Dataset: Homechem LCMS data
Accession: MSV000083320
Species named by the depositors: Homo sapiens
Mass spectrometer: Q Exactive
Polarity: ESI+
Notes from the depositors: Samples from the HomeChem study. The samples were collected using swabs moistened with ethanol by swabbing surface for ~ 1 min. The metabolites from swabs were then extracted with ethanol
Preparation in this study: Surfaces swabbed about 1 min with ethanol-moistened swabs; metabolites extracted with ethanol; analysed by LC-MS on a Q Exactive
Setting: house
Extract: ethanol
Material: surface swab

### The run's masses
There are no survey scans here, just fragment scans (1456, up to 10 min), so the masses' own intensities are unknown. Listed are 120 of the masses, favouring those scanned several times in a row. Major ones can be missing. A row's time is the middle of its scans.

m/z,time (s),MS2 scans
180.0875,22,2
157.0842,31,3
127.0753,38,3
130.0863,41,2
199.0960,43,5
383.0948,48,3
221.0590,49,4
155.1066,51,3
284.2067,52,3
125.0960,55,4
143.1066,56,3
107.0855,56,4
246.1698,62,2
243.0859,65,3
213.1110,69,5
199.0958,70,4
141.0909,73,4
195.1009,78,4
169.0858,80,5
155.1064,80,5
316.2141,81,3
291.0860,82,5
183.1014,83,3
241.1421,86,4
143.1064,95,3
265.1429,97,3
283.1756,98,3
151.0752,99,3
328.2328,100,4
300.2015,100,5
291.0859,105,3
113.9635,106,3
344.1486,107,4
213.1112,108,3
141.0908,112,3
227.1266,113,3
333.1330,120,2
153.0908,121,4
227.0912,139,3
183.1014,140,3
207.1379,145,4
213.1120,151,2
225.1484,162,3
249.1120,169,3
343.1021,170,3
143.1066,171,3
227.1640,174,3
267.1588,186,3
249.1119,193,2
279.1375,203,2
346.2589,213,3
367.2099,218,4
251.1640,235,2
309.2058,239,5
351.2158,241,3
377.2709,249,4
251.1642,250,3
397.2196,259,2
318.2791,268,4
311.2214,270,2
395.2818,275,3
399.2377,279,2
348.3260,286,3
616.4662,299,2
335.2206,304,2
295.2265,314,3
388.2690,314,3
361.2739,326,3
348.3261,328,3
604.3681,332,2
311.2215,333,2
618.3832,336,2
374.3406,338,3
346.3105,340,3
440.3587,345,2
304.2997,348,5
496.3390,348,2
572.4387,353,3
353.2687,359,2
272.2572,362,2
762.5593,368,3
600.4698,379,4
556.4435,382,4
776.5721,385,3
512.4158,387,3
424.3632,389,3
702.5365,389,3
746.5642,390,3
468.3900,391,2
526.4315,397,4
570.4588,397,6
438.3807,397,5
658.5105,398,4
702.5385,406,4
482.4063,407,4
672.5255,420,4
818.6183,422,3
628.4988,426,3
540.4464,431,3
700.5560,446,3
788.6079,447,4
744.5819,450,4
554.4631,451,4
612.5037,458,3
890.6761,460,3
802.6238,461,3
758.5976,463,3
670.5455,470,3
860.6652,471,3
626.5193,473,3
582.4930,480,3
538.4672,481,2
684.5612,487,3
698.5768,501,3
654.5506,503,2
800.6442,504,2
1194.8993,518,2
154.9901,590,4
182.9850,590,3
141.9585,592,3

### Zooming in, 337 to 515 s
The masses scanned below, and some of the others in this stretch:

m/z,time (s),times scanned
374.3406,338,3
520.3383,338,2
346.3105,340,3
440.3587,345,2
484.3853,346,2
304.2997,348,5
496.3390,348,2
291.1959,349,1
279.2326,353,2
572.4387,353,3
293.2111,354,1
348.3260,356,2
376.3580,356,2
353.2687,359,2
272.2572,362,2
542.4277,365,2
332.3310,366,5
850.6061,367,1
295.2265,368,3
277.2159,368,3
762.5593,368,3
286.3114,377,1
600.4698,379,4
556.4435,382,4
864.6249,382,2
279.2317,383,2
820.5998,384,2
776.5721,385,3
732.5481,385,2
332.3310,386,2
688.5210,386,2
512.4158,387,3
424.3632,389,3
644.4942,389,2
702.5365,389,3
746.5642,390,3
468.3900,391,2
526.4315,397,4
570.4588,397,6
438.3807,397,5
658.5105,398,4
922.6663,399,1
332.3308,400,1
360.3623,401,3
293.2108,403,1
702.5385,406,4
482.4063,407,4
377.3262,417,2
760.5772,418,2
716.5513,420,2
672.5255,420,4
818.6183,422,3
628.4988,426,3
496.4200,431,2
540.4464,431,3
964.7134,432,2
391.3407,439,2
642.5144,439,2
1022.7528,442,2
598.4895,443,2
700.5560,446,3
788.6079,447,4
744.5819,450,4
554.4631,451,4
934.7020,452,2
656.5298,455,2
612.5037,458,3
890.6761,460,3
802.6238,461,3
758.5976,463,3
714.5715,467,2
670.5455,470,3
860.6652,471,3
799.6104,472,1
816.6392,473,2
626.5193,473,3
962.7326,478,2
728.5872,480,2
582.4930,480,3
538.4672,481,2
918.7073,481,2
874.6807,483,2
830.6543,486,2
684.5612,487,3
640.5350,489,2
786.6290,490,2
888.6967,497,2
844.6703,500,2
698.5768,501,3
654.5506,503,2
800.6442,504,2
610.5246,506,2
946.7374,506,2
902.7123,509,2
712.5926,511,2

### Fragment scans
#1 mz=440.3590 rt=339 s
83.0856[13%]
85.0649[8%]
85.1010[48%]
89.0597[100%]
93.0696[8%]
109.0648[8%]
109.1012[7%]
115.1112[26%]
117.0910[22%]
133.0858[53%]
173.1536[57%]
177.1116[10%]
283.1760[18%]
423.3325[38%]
Ion C22H50NO7+, likely [M+NH4]+ of C22H46O7; structure open. Estimated probability 0.95. Class: Organooxygen compounds.
Peak assignments: 423.3325 = C22H47O7+ | 283.1760 = C12H27O7+ | 177.1116 = C8H17O4+ | 173.1536 = C10H21O2+ | 133.0858 = C6H13O3+ | 117.0910 = C6H13O2+ | 115.1112 = C7H15O+ | 109.1012 = C8H13+ | 109.0648 = C7H9O+ | 93.0696 = C7H9+ | 89.0597 = C4H9O2+ | 85.1010 = C6H13+ | 85.0649 = C5H9O+ | 83.0856 = C6H11+
Chance of each structure for C22H46O7 [M+NH4]+: CCCCCCCCCCOCCOCCOCCOCCOCCOCCO, p=0.44 | CC(C)CCCCCCCOCCOCCOCCOCCOCCOCCO, p=0.05 | none of these, p=0.51

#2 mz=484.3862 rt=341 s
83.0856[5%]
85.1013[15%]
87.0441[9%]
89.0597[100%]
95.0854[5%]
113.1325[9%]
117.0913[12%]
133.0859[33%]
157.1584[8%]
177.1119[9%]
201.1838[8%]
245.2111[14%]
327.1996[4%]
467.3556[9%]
Ion C24H54NO8+, likely [M+NH4]+ of C24H50O8; structure open. Estimated probability 0.92. Class: Organooxygen compounds.
Peak assignments: 467.3556 = C24H51O8+ | 327.1996 = C14H31O8+ | 245.2111 = C14H29O3+ | 201.1838 = C12H25O2+ | 177.1119 = C8H17O4+ | 157.1584 = C10H21O+ | 133.0859 = C6H13O3+ | 117.0913 = C6H13O2+ | 113.1325 = C8H17+ | 95.0854 = C7H11+ | 89.0597 = C4H9O2+ | 87.0441 = C4H7O2+ | 85.1013 = C6H13+ | 83.0856 = C6H11+
Chance of each structure for C24H50O8 [M+NH4]+: CCCCCCCCCCOCCOCCOCCOCCOCCOCCOCCO, p=0.49 | CC(C)CCCCCCCOCCOCCOCCOCCOCCOCCOCCO, p=0.04 | none of these, p=0.47

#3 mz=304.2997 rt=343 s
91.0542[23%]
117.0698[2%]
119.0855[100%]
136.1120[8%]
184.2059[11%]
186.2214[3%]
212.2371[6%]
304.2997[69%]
Ion formula C21H38N+; adduct and structure open. Estimated probability 1.00. Class: Benzene and substituted derivatives.
Peak assignments: 304.2997 = C21H38N+ precursor | 212.2371 = C14H30N+ | 184.2059 = C12H26N+ | 136.1120 = C9H14N+ | 119.0855 = C9H11+ | 91.0542 = C7H7+

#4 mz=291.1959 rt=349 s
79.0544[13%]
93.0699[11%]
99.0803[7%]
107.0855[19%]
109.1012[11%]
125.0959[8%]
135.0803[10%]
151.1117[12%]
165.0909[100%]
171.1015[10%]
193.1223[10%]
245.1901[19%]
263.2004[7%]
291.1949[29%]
Ion formula C18H27O3+; adduct and structure open. Estimated probability 1.00.
Peak assignments: 291.1949 = C18H27O3+ precursor | 263.2004 = C17H27O2+ | 245.1901 = C17H25O+ | 193.1223 = C12H17O2+ | 171.1015 = C9H15O3+ | 165.0909 = C10H13O2+ | 151.1117 = C10H15O+ | 135.0803 = C9H11O+ | 125.0959 = C8H13O+ | 109.1012 = C8H13+ | 107.0855 = C8H11+ | 99.0803 = C6H11O+ | 93.0699 = C7H9+ | 79.0544 = C6H7+

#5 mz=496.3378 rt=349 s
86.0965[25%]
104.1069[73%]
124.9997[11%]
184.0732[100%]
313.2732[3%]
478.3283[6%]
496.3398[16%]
Level 3: LPC 16:0 | C24H50NO7P | [M+H]+.
Peak assignments: 496.3398 = C24H51NO7P+ precursor | 478.3283 = C24H49NO6P+ | 184.0732 = C5H15NO4P+ | 124.9997 = C2H6O4P+ | 104.1069 = C5H14NO+ | 86.0965 = C5H12N+

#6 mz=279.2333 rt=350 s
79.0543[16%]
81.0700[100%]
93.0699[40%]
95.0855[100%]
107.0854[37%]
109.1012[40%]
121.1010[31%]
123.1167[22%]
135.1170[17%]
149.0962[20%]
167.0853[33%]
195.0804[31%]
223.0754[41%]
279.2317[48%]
Ion formula C18H31O2+; adduct and structure open. Estimated probability 1.00.
Peak assignments: 279.2317 = C18H31O2+ precursor | 149.0962 = C10H13O+ | 135.1170 = C10H15+ | 123.1167 = C9H15+ | 121.1010 = C9H13+ | 109.1012 = C8H13+ | 107.0854 = C8H11+ | 95.0855 = C7H11+ | 93.0699 = C7H9+ | 81.0700 = C6H9+ | 79.0543 = C6H7+

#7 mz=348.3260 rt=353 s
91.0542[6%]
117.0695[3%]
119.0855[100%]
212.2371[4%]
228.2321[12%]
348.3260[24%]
Ion formula C23H42NO+; adduct and structure open. Estimated probability 1.00. Class: Benzene and substituted derivatives.
Peak assignments: 348.3260 = C23H42NO+ precursor | 228.2321 = C14H30NO+ | 119.0855 = C9H11+ | 91.0542 = C7H7+

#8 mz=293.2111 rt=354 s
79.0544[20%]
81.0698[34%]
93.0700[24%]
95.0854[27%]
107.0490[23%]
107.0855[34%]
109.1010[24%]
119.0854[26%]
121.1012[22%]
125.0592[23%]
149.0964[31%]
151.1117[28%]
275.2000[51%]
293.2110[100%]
Ion formula C18H29O3+; adduct and structure open. Estimated probability 0.99.
Peak assignments: 293.2110 = C18H29O3+ precursor | 275.2000 = C18H27O2+ | 151.1117 = C10H15O+ | 149.0964 = C10H13O+ | 125.0592 = C7H9O2+ | 121.1012 = C9H13+ | 119.0854 = C9H11+ | 109.1010 = C8H13+ | 107.0855 = C8H11+ | 107.0490 = C7H7O+ | 95.0854 = C7H11+ | 93.0700 = C7H9+ | 81.0698 = C6H9+ | 79.0544 = C6H7+

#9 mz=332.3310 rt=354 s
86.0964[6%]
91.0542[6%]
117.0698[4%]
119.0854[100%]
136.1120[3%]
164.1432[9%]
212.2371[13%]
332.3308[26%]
Ion formula C23H42N+; adduct and structure open. Estimated probability 1.00. Class: Benzene and substituted derivatives.
Peak assignments: 332.3308 = C23H42N+ precursor | 212.2371 = C14H30N+ | 164.1432 = C11H18N+ | 119.0854 = C9H11+ | 91.0542 = C7H7+ | 86.0964 = C5H12N+

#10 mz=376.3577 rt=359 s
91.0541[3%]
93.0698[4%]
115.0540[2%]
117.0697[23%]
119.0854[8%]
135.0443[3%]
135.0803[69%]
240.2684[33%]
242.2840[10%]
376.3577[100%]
Ion formula C25H46NO+; adduct and structure open. Estimated probability 1.00. Class: Benzene and substituted derivatives. May be an in-source fragment.
Peak assignments: 376.3577 = C25H46NO+ precursor | 242.2840 = C16H36N+ | 240.2684 = C16H34N+ | 135.0803 = C9H11O+ | 119.0854 = C9H11+ | 117.0697 = C9H9+ | 93.0698 = C7H9+

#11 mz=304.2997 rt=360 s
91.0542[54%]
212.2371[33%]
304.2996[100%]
[M]+ of C21H38N: Benzododecinium, CCCCCCCCCCCC[N+](C)(C)Cc1ccccc1, or an isomer much like it. Estimated probability 0.97. Class: Benzene and substituted derivatives.
Peak assignments: 304.2996 = C21H38N+ precursor | 212.2371 = C14H30N+ | 91.0542 = C7H7+

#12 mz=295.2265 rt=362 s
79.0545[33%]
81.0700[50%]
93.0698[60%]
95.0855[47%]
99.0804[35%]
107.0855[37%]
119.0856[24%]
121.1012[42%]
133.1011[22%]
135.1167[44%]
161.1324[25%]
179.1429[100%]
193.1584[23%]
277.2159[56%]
Ion C18H31O3+, likely [M+H]+ of C18H30O3; structure open. Estimated probability 0.93.
Peak assignments: 277.2159 = C18H29O2+ | 193.1584 = C13H21O+ | 179.1429 = C12H19O+ | 161.1324 = C12H17+ | 135.1167 = C10H15+ | 133.1011 = C10H13+ | 121.1012 = C9H13+ | 119.0856 = C9H11+ | 107.0855 = C8H11+ | 99.0804 = C6H11O+ | 95.0855 = C7H11+ | 93.0698 = C7H9+ | 81.0700 = C6H9+ | 79.0545 = C6H7+

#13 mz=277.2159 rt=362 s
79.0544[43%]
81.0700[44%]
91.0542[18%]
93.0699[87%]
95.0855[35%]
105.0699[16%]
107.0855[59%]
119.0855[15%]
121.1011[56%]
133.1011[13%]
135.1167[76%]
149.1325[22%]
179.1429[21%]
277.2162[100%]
Ion formula C18H29O2+; adduct and structure open. Estimated probability 1.00.
Peak assignments: 277.2162 = C18H29O2+ precursor | 179.1429 = C12H19O+ | 149.1325 = C11H17+ | 135.1167 = C10H15+ | 133.1011 = C10H13+ | 121.1011 = C9H13+ | 119.0855 = C9H11+ | 107.0855 = C8H11+ | 105.0699 = C8H9+ | 95.0855 = C7H11+ | 93.0699 = C7H9+ | 91.0542 = C7H7+ | 81.0700 = C6H9+ | 79.0544 = C6H7+

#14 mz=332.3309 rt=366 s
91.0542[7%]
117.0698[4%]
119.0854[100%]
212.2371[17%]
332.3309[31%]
Ion formula C23H42N+; adduct and structure open. Estimated probability 1.00. Class: Benzene and substituted derivatives.
Peak assignments: 332.3309 = C23H42N+ precursor | 212.2371 = C14H30N+ | 119.0854 = C9H11+ | 117.0698 = C9H9+ | 91.0542 = C7H7+

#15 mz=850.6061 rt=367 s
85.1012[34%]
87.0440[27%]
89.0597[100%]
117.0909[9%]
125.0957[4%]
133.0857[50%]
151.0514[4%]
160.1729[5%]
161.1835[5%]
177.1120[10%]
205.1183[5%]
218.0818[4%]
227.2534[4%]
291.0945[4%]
[M+NH4]+ of C41H84O16; a weak lead is CCCCCCCCCCCOCCOCCOCCOCCOCCOCCOCCOCCOCCOCCOCCOCCOCCOCCOCCO or something close to it. Estimated probability 0.52. Class: Organooxygen compounds.
Peak assignments: 218.0818 = C12H12NO3+ | 177.1120 = C8H17O4+ | 133.0857 = C6H13O3+ | 125.0957 = C8H13O+ | 117.0909 = C6H13O2+ | 89.0597 = C4H9O2+ | 87.0440 = C4H7O2+ | 85.1012 = C6H13+
Chance of each structure for C41H84O16 [M+NH4]+: CCCCCCCCCCCOCCOCCOCCOCCOCCOCCOCCOCCOCCOCCOCCOCCOCCOCCOCCO, p=0.40 | none of these, p=0.60

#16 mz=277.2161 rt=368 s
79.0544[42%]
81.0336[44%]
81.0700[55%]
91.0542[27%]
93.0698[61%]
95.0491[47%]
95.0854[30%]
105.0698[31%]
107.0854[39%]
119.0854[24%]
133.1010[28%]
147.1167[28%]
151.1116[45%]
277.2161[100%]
Ion formula C18H29O2+; adduct and structure open. Estimated probability 1.00.
Peak assignments: 277.2161 = C18H29O2+ precursor | 151.1116 = C10H15O+ | 147.1167 = C11H15+ | 133.1010 = C10H13+ | 119.0854 = C9H11+ | 107.0854 = C8H11+ | 105.0698 = C8H9+ | 95.0854 = C7H11+ | 95.0491 = C6H7O+ | 93.0698 = C7H9+ | 91.0542 = C7H7+ | 81.0700 = C6H9+ | 81.0336 = C5H5O+ | 79.0544 = C6H7+

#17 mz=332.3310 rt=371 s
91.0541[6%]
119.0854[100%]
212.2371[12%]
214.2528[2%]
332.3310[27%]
Ion formula C23H42N+; adduct and structure open. Estimated probability 1.00. Class: Benzene and substituted derivatives.
Peak assignments: 332.3310 = C23H42N+ precursor | 212.2371 = C14H30N+ | 119.0854 = C9H11+ | 91.0541 = C7H7+

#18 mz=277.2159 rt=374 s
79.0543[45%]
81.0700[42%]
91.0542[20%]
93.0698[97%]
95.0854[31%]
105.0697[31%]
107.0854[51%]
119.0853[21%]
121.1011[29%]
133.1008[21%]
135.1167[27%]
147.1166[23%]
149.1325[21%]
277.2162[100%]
Ion formula C18H29O2+; adduct and structure open. Estimated probability 1.00.
Peak assignments: 277.2162 = C18H29O2+ precursor | 149.1325 = C11H17+ | 147.1166 = C11H15+ | 135.1167 = C10H15+ | 133.1008 = C10H13+ | 121.1011 = C9H13+ | 119.0853 = C9H11+ | 107.0854 = C8H11+ | 105.0697 = C8H9+ | 95.0854 = C7H11+ | 93.0698 = C7H9+ | 91.0542 = C7H7+ | 81.0700 = C6H9+ | 79.0543 = C6H7+

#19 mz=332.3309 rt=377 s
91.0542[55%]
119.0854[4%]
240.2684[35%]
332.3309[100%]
[M]+ of C23H42N: Benzyl-dimethyl-tetradecylammonium, CCCCCCCCCCCCCC[N+](C)(C)Cc1ccccc1, or an isomer much like it. Estimated probability 0.99. Class: Benzene and substituted derivatives.
Peak assignments: 332.3309 = C23H42N+ precursor | 240.2684 = C16H34N+ | 119.0854 = C9H11+ | 91.0542 = C7H7+

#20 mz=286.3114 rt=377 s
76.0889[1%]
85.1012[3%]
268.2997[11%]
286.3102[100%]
Tentative composition C18H40NO+. Estimated probability 0.79.
Peak assignments: 286.3102 = C18H40NO+ precursor | 268.2997 = C18H38N+ | 85.1012 = C6H13+

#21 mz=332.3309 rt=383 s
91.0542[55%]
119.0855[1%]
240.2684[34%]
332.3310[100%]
[M]+ of C23H42N: Benzyl-dimethyl-tetradecylammonium, CCCCCCCCCCCCCC[N+](C)(C)Cc1ccccc1, or an isomer much like it. Estimated probability 0.99. Class: Benzene and substituted derivatives.
Peak assignments: 332.3310 = C23H42N+ precursor | 240.2684 = C16H34N+ | 91.0542 = C7H7+

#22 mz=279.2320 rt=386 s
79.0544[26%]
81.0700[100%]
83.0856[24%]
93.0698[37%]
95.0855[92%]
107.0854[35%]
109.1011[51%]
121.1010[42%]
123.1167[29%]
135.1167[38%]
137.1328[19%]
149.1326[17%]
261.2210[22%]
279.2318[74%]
Ion formula C18H31O2+; adduct and structure open. Estimated probability 1.00. Class: Fatty Acyls.
Peak assignments: 279.2318 = C18H31O2+ precursor | 261.2210 = C18H29O+ | 149.1326 = C11H17+ | 137.1328 = C10H17+ | 135.1167 = C10H15+ | 123.1167 = C9H15+ | 121.1010 = C9H13+ | 109.1011 = C8H13+ | 107.0854 = C8H11+ | 95.0855 = C7H11+ | 93.0698 = C7H9+ | 83.0856 = C6H11+ | 81.0700 = C6H9+ | 79.0544 = C6H7+

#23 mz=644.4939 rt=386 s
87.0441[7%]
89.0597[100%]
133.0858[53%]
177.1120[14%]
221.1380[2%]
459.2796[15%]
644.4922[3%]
Ion C32H70NO11+, likely [M+NH4]+ of C32H66O11; structure open. Estimated probability 0.90. Class: Organooxygen compounds.
Peak assignments: 644.4922 = C32H70NO11+ precursor | 459.2796 = C20H43O11+ | 177.1120 = C8H17O4+ | 133.0858 = C6H13O3+ | 89.0597 = C4H9O2+ | 87.0441 = C4H7O2+
Chance of each structure for C32H66O11 [M+NH4]+: CCCCCCCCCCCCOCCOCCOCCOCCOCCOCCOCCOCCOCCOCCO, p=0.37 | CC(C)CC(C)CC(CC(C)C)OCCOCCOCCOCCOCCOCCOCCOCCOCCOCCO, p=0.06 | CCCCCCCCCCC(C)OCCOCCOCCOCCOCCOCCOCCOCCOCCOCCO (in silico), p=0.04 | none of these, p=0.53

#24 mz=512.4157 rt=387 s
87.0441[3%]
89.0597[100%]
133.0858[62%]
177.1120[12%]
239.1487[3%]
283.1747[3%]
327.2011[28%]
Ion C26H58NO8+, likely [M+NH4]+ of C26H54O8; structure open. Estimated probability 0.96. Class: Organooxygen compounds.
Peak assignments: 327.2011 = C14H31O8+ | 177.1120 = C8H17O4+ | 133.0858 = C6H13O3+ | 89.0597 = C4H9O2+

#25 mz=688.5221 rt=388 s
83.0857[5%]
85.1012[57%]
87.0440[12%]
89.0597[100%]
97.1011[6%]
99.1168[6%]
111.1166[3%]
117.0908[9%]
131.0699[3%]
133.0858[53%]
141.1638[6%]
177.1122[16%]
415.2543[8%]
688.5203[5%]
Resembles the [M+NH4]+ spectrum of Polidocanol (CCCCCCCCCCCCOCCOCCOCCOCCOCCOCCOCCOCCOCCO, m/z 600.4681); the precursor differs by +C4H8O2. That gives C34H70O12 ([M+NH4]+). The formula is firmer than the structure.
Peak assignments: 688.5203 = C34H74NO12+ precursor | 415.2543 = C18H39O10+ | 177.1122 = C8H17O4+ | 133.0858 = C6H13O3+ | 131.0699 = C6H11O3+ | 117.0908 = C6H13O2+ | 111.1166 = C8H15+ | 99.1168 = C7H15+ | 97.1011 = C7H13+ | 89.0597 = C4H9O2+ | 87.0440 = C4H7O2+ | 85.1012 = C6H13+ | 83.0857 = C6H11+

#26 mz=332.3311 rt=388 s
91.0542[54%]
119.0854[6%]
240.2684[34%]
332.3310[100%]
[M]+ of C23H42N: Benzyl-dimethyl-tetradecylammonium, CCCCCCCCCCCCCC[N+](C)(C)Cc1ccccc1, or an isomer much like it. Estimated probability 0.99. Class: Benzene and substituted derivatives.
Peak assignments: 332.3310 = C23H42N+ precursor | 240.2684 = C16H34N+ | 119.0854 = C9H11+ | 91.0542 = C7H7+

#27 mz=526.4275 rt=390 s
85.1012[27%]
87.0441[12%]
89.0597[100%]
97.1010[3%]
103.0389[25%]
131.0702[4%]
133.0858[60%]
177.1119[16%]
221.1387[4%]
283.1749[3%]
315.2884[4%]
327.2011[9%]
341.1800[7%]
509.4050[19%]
Ion C27H60NO8+, likely [M+NH4]+ of C27H56O8; structure open. Estimated probability 0.94. Class: Organooxygen compounds.
Peak assignments: 509.4050 = C27H57O8+ | 327.2011 = C14H31O8+ | 103.0389 = C4H7O3+ | 87.0441 = C4H7O2+ | 85.1012 = C6H13+
Chance of each structure for C27H56O8 [M+NH4]+: CCCCCCCCCCCCCOCCOCCOCCOCCOCCOCCOCCO, p=0.19 | CCCCCCCCCCCC(C)OCCOCCOCCOCCOCCOCCOCCO (in silico), p=0.10 | none of these, p=0.71

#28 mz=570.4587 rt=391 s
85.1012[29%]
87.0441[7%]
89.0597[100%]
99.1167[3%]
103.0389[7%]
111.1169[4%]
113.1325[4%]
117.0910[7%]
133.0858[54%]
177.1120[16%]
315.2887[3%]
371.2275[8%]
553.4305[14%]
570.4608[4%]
Level 3: related to the [M+NH4]+ ion of Polidocanol, CCCCCCCCCCCCOCCOCCOCCOCCOCCOCCOCCOCCOCCO, with -CH2O (-30.0106 Da). Formula C29H60O9, [M+NH4]+. Treat the relationship as a lead only.
Peak assignments: 570.4608 = C29H64NO9+ precursor | 553.4305 = C29H61O9+ | 371.2275 = C16H35O9+ | 177.1120 = C8H17O4+ | 133.0858 = C6H13O3+ | 117.0910 = C6H13O2+ | 113.1325 = C8H17+ | 111.1169 = C8H15+ | 99.1167 = C7H15+ | 89.0597 = C4H9O2+ | 87.0441 = C4H7O2+ | 85.1012 = C6H13+

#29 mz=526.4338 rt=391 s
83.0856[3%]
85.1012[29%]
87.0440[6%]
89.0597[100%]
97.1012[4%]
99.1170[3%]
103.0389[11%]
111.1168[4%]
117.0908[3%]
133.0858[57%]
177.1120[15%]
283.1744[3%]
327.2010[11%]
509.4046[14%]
Ion C27H60NO8+, likely [M+NH4]+ of C27H56O8; structure open. Estimated probability 0.96. Class: Organooxygen compounds.
Peak assignments: 509.4046 = C27H57O8+ | 327.2010 = C14H31O8+ | 103.0389 = C4H7O3+ | 87.0440 = C4H7O2+ | 85.1012 = C6H13+
Chance of each structure for C27H56O8 [M+NH4]+: CCCCCCCCCCCCCOCCOCCOCCOCCOCCOCCOCCO, p=0.19 | CCCCCCCCCCCC(C)OCCOCCOCCOCCOCCOCCOCCO (in silico), p=0.10 | none of these, p=0.71

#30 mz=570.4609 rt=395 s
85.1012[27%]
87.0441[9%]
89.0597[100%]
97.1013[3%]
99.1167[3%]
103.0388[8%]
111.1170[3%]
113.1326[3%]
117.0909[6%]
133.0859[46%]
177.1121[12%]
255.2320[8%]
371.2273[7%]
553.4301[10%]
Ion C29H64NO9+, likely [M+NH4]+ of C29H60O9; structure open. Estimated probability 0.98. Class: Organooxygen compounds.
Peak assignments: 553.4301 = C29H61O9+ | 371.2273 = C16H35O9+ | 255.2320 = C16H31O2+ | 177.1121 = C8H17O4+ | 133.0859 = C6H13O3+ | 117.0909 = C6H13O2+ | 103.0388 = C4H7O3+ | 89.0597 = C4H9O2+ | 87.0441 = C4H7O2+ | 85.1012 = C6H13+

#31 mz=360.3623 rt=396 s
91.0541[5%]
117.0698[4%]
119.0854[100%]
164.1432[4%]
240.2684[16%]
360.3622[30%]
[M]+ of C25H46N; a weak lead is (4-ethylphenyl)methyl-dimethyl-tetradecylazanium, CCCCCCCCCCCCCC[N+](C)(C)Cc1ccc(CC)cc1 or something close to it. Estimated probability 0.62. Class: Benzene and substituted derivatives.
Peak assignments: 360.3622 = C25H46N+ precursor | 240.2684 = C16H34N+ | 119.0854 = C9H11+ | 91.0541 = C7H7+

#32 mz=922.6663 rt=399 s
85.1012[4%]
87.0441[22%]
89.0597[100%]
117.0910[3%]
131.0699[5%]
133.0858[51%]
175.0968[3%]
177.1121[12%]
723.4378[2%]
[M+NH4]+ of C45H92O17; a weak lead is CCCCCCCCCCCCCOCCOCCOCCOCCOCCOCCOCCOCCOCCOCCOCCOCCOCCOCCOCCOCCO or something close to it. Estimated probability 0.50. Class: Organooxygen compounds.
Peak assignments: 177.1121 = C8H17O4+ | 133.0858 = C6H13O3+ | 131.0699 = C6H11O3+ | 89.0597 = C4H9O2+ | 87.0441 = C4H7O2+
Chance of each structure for C45H92O17 [M+NH4]+: CCCCCCCCCCCCCOCCOCCOCCOCCOCCOCCOCCOCCOCCOCCOCCOCCOCCOCCOCCOCCO, p=0.41 | CC(C)CCCCCCCCCCOCCOCCOCCOCCOCCOCCOCCOCCOCCOCCOCCOCCOCCOCCOCCOCCO, p=0.03 | none of these, p=0.56

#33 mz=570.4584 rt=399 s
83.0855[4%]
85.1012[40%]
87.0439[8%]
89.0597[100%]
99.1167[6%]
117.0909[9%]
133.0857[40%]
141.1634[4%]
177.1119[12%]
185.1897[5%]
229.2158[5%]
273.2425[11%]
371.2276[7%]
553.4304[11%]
Ion C29H64NO9+, likely [M+NH4]+ of C29H60O9; structure open. Estimated probability 0.99. Class: Organooxygen compounds.
Peak assignments: 553.4304 = C29H61O9+ | 371.2276 = C16H35O9+ | 273.2425 = C16H33O3+ | 229.2158 = C14H29O2+ | 185.1897 = C12H25O+ | 177.1119 = C8H17O4+ | 133.0857 = C6H13O3+ | 117.0909 = C6H13O2+ | 99.1167 = C7H15+ | 89.0597 = C4H9O2+ | 87.0439 = C4H7O2+ | 85.1012 = C6H13+ | 83.0855 = C6H11+

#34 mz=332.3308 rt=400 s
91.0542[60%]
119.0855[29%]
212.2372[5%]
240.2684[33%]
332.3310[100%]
Ion formula C23H42N+; adduct and structure open. Estimated probability 1.00. Class: Benzene and substituted derivatives.
Peak assignments: 332.3310 = C23H42N+ precursor | 240.2684 = C16H34N+ | 212.2372 = C14H30N+ | 119.0855 = C9H11+ | 91.0542 = C7H7+

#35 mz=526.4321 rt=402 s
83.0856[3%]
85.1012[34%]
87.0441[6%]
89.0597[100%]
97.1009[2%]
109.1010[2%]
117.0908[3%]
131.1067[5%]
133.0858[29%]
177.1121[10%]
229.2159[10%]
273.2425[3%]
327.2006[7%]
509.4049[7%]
Ion C27H60NO8+, likely [M+NH4]+ of C27H56O8; structure open. Estimated probability 0.93. Class: Organooxygen compounds.
Peak assignments: 509.4049 = C27H57O8+ | 327.2006 = C14H31O8+ | 229.2159 = C14H29O2+ | 131.1067 = C7H15O2+ | 87.0441 = C4H7O2+ | 85.1012 = C6H13+
Chance of each structure for C27H56O8 [M+NH4]+: CCCCCCCCCCCCCOCCOCCOCCOCCOCCOCCOCCO, p=0.19 | CCCCCCCCCCCC(C)OCCOCCOCCOCCOCCOCCOCCO (in silico), p=0.10 | none of these, p=0.71

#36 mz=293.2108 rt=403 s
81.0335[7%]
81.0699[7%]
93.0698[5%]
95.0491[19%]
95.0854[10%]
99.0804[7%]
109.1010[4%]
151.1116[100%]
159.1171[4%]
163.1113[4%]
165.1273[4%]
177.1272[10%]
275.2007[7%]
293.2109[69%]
Ion formula C18H29O3+; adduct and structure open. Estimated probability 1.00.
Peak assignments: 293.2109 = C18H29O3+ precursor | 275.2007 = C18H27O2+ | 177.1272 = C12H17O+ | 165.1273 = C11H17O+ | 163.1113 = C11H15O+ | 159.1171 = C12H15+ | 151.1116 = C10H15O+ | 109.1010 = C8H13+ | 99.0804 = C6H11O+ | 95.0854 = C7H11+ | 95.0491 = C6H7O+ | 93.0698 = C7H9+ | 81.0699 = C6H9+ | 81.0335 = C5H5O+

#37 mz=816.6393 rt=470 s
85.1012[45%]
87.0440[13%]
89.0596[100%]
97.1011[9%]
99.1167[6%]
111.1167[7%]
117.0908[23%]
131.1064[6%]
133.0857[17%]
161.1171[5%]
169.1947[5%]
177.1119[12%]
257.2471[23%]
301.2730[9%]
[M+NH4]+ of C42H86O13; a weak lead is CCCCCCCCCCCCCOCCOCCOCCOCCOCCOCCOCCOCCOCCOCCOCCOCCOCCCCC or something close to it. Estimated probability 0.52. Class: Organooxygen compounds.
Peak assignments: 301.2730 = C18H37O3+ | 257.2471 = C16H33O2+ | 177.1119 = C8H17O4+ | 169.1947 = C12H25+ | 161.1171 = C8H17O3+ | 133.0857 = C6H13O3+ | 131.1064 = C7H15O2+ | 117.0908 = C6H13O2+ | 111.1167 = C8H15+ | 99.1167 = C7H15+ | 97.1011 = C7H13+ | 89.0596 = C4H9O2+ | 87.0440 = C4H7O2+ | 85.1012 = C6H13+

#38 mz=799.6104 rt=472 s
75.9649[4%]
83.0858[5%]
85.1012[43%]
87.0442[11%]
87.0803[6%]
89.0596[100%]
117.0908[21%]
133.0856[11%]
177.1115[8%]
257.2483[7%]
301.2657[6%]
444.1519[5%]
Comes out with scan 37, and together they fit one molecule, C42H86O13, as [M+NH4]+ there and [M+H]+ here. The ion is then C42H87O13+.
Peak assignments: 257.2483 = C16H33O2+ | 177.1115 = C8H17O4+ | 133.0856 = C6H13O3+ | 117.0908 = C6H13O2+ | 89.0596 = C4H9O2+ | 87.0803 = C5H11O+ | 87.0442 = C4H7O2+ | 85.1012 = C6H13+ | 83.0858 = C6H11+

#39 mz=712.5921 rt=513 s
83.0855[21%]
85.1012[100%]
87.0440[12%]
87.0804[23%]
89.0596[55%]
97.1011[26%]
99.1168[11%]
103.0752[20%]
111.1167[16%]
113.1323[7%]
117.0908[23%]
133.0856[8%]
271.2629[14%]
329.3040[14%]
Ion C38H82NO10+, likely [M+NH4]+ of C38H78O10; structure open. Estimated probability 0.74.
Peak assignments: 329.3040 = C20H41O3+ | 271.2629 = C17H35O2+ | 117.0908 = C6H13O2+ | 113.1323 = C8H17+ | 111.1167 = C8H15+ | 103.0752 = C5H11O2+ | 99.1168 = C7H15+ | 97.1011 = C7H13+ | 87.0804 = C5H11O+ | 87.0440 = C4H7O2+ | 85.1012 = C6H13+ | 83.0855 = C6H11+
Chance of each structure for C38H78O10 [M+NH4]+: CCCCCCCCCCCCCCOCCOCCOCCOC(C)COC(C)COC(C)COC(C)COC(C)COC(C)CO (in silico), p=0.08 | CCCCCCCCCCCCCCOCC(C)OCC(C)OCC(C)OCC(C)OCC(C)OCC(C)OCCOCCOCCO, p=0.06 | none of these, p=0.86

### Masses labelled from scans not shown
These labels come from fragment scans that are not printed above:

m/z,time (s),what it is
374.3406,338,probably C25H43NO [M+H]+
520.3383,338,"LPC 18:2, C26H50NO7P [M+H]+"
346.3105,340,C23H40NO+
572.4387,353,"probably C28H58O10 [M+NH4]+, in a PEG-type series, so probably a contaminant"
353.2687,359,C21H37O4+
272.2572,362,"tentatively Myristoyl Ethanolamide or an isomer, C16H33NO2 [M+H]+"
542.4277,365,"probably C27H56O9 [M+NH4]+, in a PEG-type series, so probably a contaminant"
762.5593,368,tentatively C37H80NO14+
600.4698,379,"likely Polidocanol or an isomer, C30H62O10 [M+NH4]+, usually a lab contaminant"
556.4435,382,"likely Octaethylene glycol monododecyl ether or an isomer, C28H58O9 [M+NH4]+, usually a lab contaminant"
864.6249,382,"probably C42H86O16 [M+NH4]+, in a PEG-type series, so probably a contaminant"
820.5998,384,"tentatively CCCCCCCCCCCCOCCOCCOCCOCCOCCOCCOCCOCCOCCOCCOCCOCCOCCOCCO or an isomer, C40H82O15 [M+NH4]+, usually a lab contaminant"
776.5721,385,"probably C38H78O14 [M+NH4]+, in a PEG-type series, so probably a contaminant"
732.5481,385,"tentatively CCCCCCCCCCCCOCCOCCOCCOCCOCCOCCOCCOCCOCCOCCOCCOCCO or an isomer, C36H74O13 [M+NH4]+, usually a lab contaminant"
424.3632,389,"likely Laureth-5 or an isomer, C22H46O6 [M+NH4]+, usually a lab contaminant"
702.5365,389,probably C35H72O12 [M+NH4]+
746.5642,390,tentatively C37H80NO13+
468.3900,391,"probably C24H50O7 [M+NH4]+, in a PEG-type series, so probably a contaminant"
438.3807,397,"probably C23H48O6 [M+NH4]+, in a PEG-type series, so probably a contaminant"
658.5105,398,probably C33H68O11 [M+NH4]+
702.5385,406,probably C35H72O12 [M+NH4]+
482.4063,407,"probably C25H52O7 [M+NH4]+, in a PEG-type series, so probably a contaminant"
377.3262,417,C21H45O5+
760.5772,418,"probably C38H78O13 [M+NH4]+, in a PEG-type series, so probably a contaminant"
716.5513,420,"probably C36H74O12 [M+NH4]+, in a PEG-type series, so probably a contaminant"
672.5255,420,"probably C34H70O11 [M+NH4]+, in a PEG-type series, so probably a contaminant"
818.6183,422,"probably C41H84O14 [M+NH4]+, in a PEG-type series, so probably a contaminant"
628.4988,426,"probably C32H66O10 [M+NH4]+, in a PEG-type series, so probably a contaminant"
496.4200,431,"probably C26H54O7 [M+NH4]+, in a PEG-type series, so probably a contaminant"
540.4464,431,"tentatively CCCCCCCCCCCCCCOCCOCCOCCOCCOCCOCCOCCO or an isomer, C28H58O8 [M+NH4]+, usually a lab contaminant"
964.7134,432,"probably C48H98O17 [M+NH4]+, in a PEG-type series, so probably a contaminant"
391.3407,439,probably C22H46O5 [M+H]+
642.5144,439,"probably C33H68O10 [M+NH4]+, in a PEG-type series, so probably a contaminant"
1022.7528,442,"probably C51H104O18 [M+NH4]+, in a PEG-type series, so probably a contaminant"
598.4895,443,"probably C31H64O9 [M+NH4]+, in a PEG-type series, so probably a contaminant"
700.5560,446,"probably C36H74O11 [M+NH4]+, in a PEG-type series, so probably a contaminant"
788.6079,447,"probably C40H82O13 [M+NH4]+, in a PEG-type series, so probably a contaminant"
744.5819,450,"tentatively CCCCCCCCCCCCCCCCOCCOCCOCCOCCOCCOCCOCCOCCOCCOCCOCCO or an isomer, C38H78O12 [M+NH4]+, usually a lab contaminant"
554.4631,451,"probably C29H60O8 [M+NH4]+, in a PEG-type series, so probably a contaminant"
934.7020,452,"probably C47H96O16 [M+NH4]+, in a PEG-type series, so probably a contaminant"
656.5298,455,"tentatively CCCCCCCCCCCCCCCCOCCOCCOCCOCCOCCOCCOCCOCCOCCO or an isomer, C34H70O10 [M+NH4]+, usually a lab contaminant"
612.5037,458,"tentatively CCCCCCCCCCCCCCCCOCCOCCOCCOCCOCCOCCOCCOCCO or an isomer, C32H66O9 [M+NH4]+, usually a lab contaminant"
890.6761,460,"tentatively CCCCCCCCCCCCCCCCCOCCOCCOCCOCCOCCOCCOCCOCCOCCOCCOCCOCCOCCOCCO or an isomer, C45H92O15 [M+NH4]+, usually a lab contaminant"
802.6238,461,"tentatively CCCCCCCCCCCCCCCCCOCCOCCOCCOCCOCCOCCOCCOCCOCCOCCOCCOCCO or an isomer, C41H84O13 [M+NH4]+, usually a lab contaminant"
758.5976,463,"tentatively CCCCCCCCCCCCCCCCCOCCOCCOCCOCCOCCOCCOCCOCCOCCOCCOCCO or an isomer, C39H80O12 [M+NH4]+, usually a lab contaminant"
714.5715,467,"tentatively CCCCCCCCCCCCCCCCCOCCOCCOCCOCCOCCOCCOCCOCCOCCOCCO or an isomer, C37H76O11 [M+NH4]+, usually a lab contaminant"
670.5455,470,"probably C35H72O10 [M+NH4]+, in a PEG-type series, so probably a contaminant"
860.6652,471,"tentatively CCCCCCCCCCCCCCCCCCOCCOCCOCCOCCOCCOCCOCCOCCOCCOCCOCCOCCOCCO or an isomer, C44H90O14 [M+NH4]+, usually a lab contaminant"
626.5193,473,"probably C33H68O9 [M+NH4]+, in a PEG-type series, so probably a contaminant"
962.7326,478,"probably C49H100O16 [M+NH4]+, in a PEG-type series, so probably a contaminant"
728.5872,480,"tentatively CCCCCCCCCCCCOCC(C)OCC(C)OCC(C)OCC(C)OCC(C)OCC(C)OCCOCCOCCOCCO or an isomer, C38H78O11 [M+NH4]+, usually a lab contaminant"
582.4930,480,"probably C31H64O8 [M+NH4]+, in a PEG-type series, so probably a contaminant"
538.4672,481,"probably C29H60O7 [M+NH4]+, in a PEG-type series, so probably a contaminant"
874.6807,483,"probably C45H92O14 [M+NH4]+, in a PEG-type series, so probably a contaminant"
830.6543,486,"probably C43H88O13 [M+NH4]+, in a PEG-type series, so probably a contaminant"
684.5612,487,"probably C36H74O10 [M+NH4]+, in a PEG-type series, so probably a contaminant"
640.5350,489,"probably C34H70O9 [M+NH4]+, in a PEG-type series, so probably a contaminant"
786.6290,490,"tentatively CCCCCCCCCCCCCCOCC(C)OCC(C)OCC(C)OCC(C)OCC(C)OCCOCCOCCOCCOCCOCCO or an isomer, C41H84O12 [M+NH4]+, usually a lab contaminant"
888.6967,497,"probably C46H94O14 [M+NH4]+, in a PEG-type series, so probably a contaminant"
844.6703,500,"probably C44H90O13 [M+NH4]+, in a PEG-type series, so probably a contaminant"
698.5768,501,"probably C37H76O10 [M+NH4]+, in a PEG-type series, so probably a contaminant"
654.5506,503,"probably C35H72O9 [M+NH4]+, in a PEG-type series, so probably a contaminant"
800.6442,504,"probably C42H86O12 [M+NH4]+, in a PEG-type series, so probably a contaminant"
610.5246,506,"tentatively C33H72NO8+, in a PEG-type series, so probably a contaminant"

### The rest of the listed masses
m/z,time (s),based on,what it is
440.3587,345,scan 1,"probably C22H46O7 [M+NH4]+, in a PEG-type series, so probably a contaminant"
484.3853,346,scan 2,"probably C24H50O8 [M+NH4]+, in a PEG-type series, so probably a contaminant"
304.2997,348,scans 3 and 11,"Benzododecinium or an isomer, C21H38N [M]+, usually a lab contaminant"
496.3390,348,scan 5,"LPC 16:0, C24H50NO7P [M+H]+"
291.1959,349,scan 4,C18H27O3+
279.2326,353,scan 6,C18H31O2+
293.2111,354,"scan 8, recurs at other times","C18H29O3+ (perhaps background, or a peak's tail)"
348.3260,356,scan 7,C23H42NO+
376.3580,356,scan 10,C25H46NO+
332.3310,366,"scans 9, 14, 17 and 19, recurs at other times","Benzyl-dimethyl-tetradecylammonium or an isomer, C23H42N [M]+, usually a lab contaminant (perhaps background, or a peak's tail)"
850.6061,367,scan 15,"tentatively CCCCCCCCCCCOCCOCCOCCOCCOCCOCCOCCOCCOCCOCCOCCOCCOCCOCCOCCO or an isomer, C41H84O16 [M+NH4]+, usually a lab contaminant"
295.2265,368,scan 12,probably C18H30O3 [M+H]+
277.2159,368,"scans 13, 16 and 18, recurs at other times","C18H29O2+ (perhaps background, or a peak's tail)"
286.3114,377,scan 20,tentatively C18H40NO+
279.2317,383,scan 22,C18H31O2+
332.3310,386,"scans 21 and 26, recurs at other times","Benzyl-dimethyl-tetradecylammonium or an isomer, C23H42N [M]+, usually a lab contaminant (perhaps background, or a peak's tail)"
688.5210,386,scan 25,"probably C34H70O12 [M+NH4]+, in a PEG-type series, so probably a contaminant"
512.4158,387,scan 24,"probably C26H54O8 [M+NH4]+, in a PEG-type series, so probably a contaminant"
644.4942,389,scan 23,"probably C32H66O11 [M+NH4]+, in a PEG-type series, so probably a contaminant"
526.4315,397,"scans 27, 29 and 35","probably C27H56O8 [M+NH4]+, in a PEG-type series, so probably a contaminant"
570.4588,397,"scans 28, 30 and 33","probably C29H60O9 [M+NH4]+, in a PEG-type series, so probably a contaminant"
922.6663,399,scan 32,"tentatively CCCCCCCCCCCCCOCCOCCOCCOCCOCCOCCOCCOCCOCCOCCOCCOCCOCCOCCOCCOCCO or an isomer, C45H92O17 [M+NH4]+, usually a lab contaminant"
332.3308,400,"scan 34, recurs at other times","C23H42N+ (perhaps background, or a peak's tail)"
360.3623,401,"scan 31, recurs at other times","tentatively (4-ethylphenyl)methyl-dimethyl-tetradecylazanium or an isomer, C25H46N [M]+, usually a lab contaminant (perhaps background, or a peak's tail)"
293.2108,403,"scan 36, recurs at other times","C18H29O3+ (perhaps background, or a peak's tail)"
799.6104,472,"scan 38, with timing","probably [M+H]+ of the molecule that gives 816.6392 (C42H86O13), usually a lab contaminant"
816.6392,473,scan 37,"tentatively CCCCCCCCCCCCCOCCOCCOCCOCCOCCOCCOCCOCCOCCOCCOCCOCCOCCCCC or an isomer, C42H86O13 [M+NH4]+, usually a lab contaminant"
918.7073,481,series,"likely a PEG-type polymer or detergent, in a series 44.026 Da apart in neutral mass"
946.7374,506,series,"likely a PEG-type polymer or detergent, in a series 44.026 Da apart in neutral mass"
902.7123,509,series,"likely a PEG-type polymer or detergent, in a series 44.026 Da apart in neutral mass"
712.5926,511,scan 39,"probably C38H78O10 [M+NH4]+, in a PEG-type series, so probably a contaminant"

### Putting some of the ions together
- At 473 s, 2 masses probably come from one molecule, tentatively CCCCCCCCCCCCCOCCOCCOCCOCCOCCOCCOCCOCCOCCOCCOCCOCCOCCCCC or an isomer (C42H86O13), usually a lab contaminant: 816.6392 [M+NH4]+ and 799.6104 [M+H]+.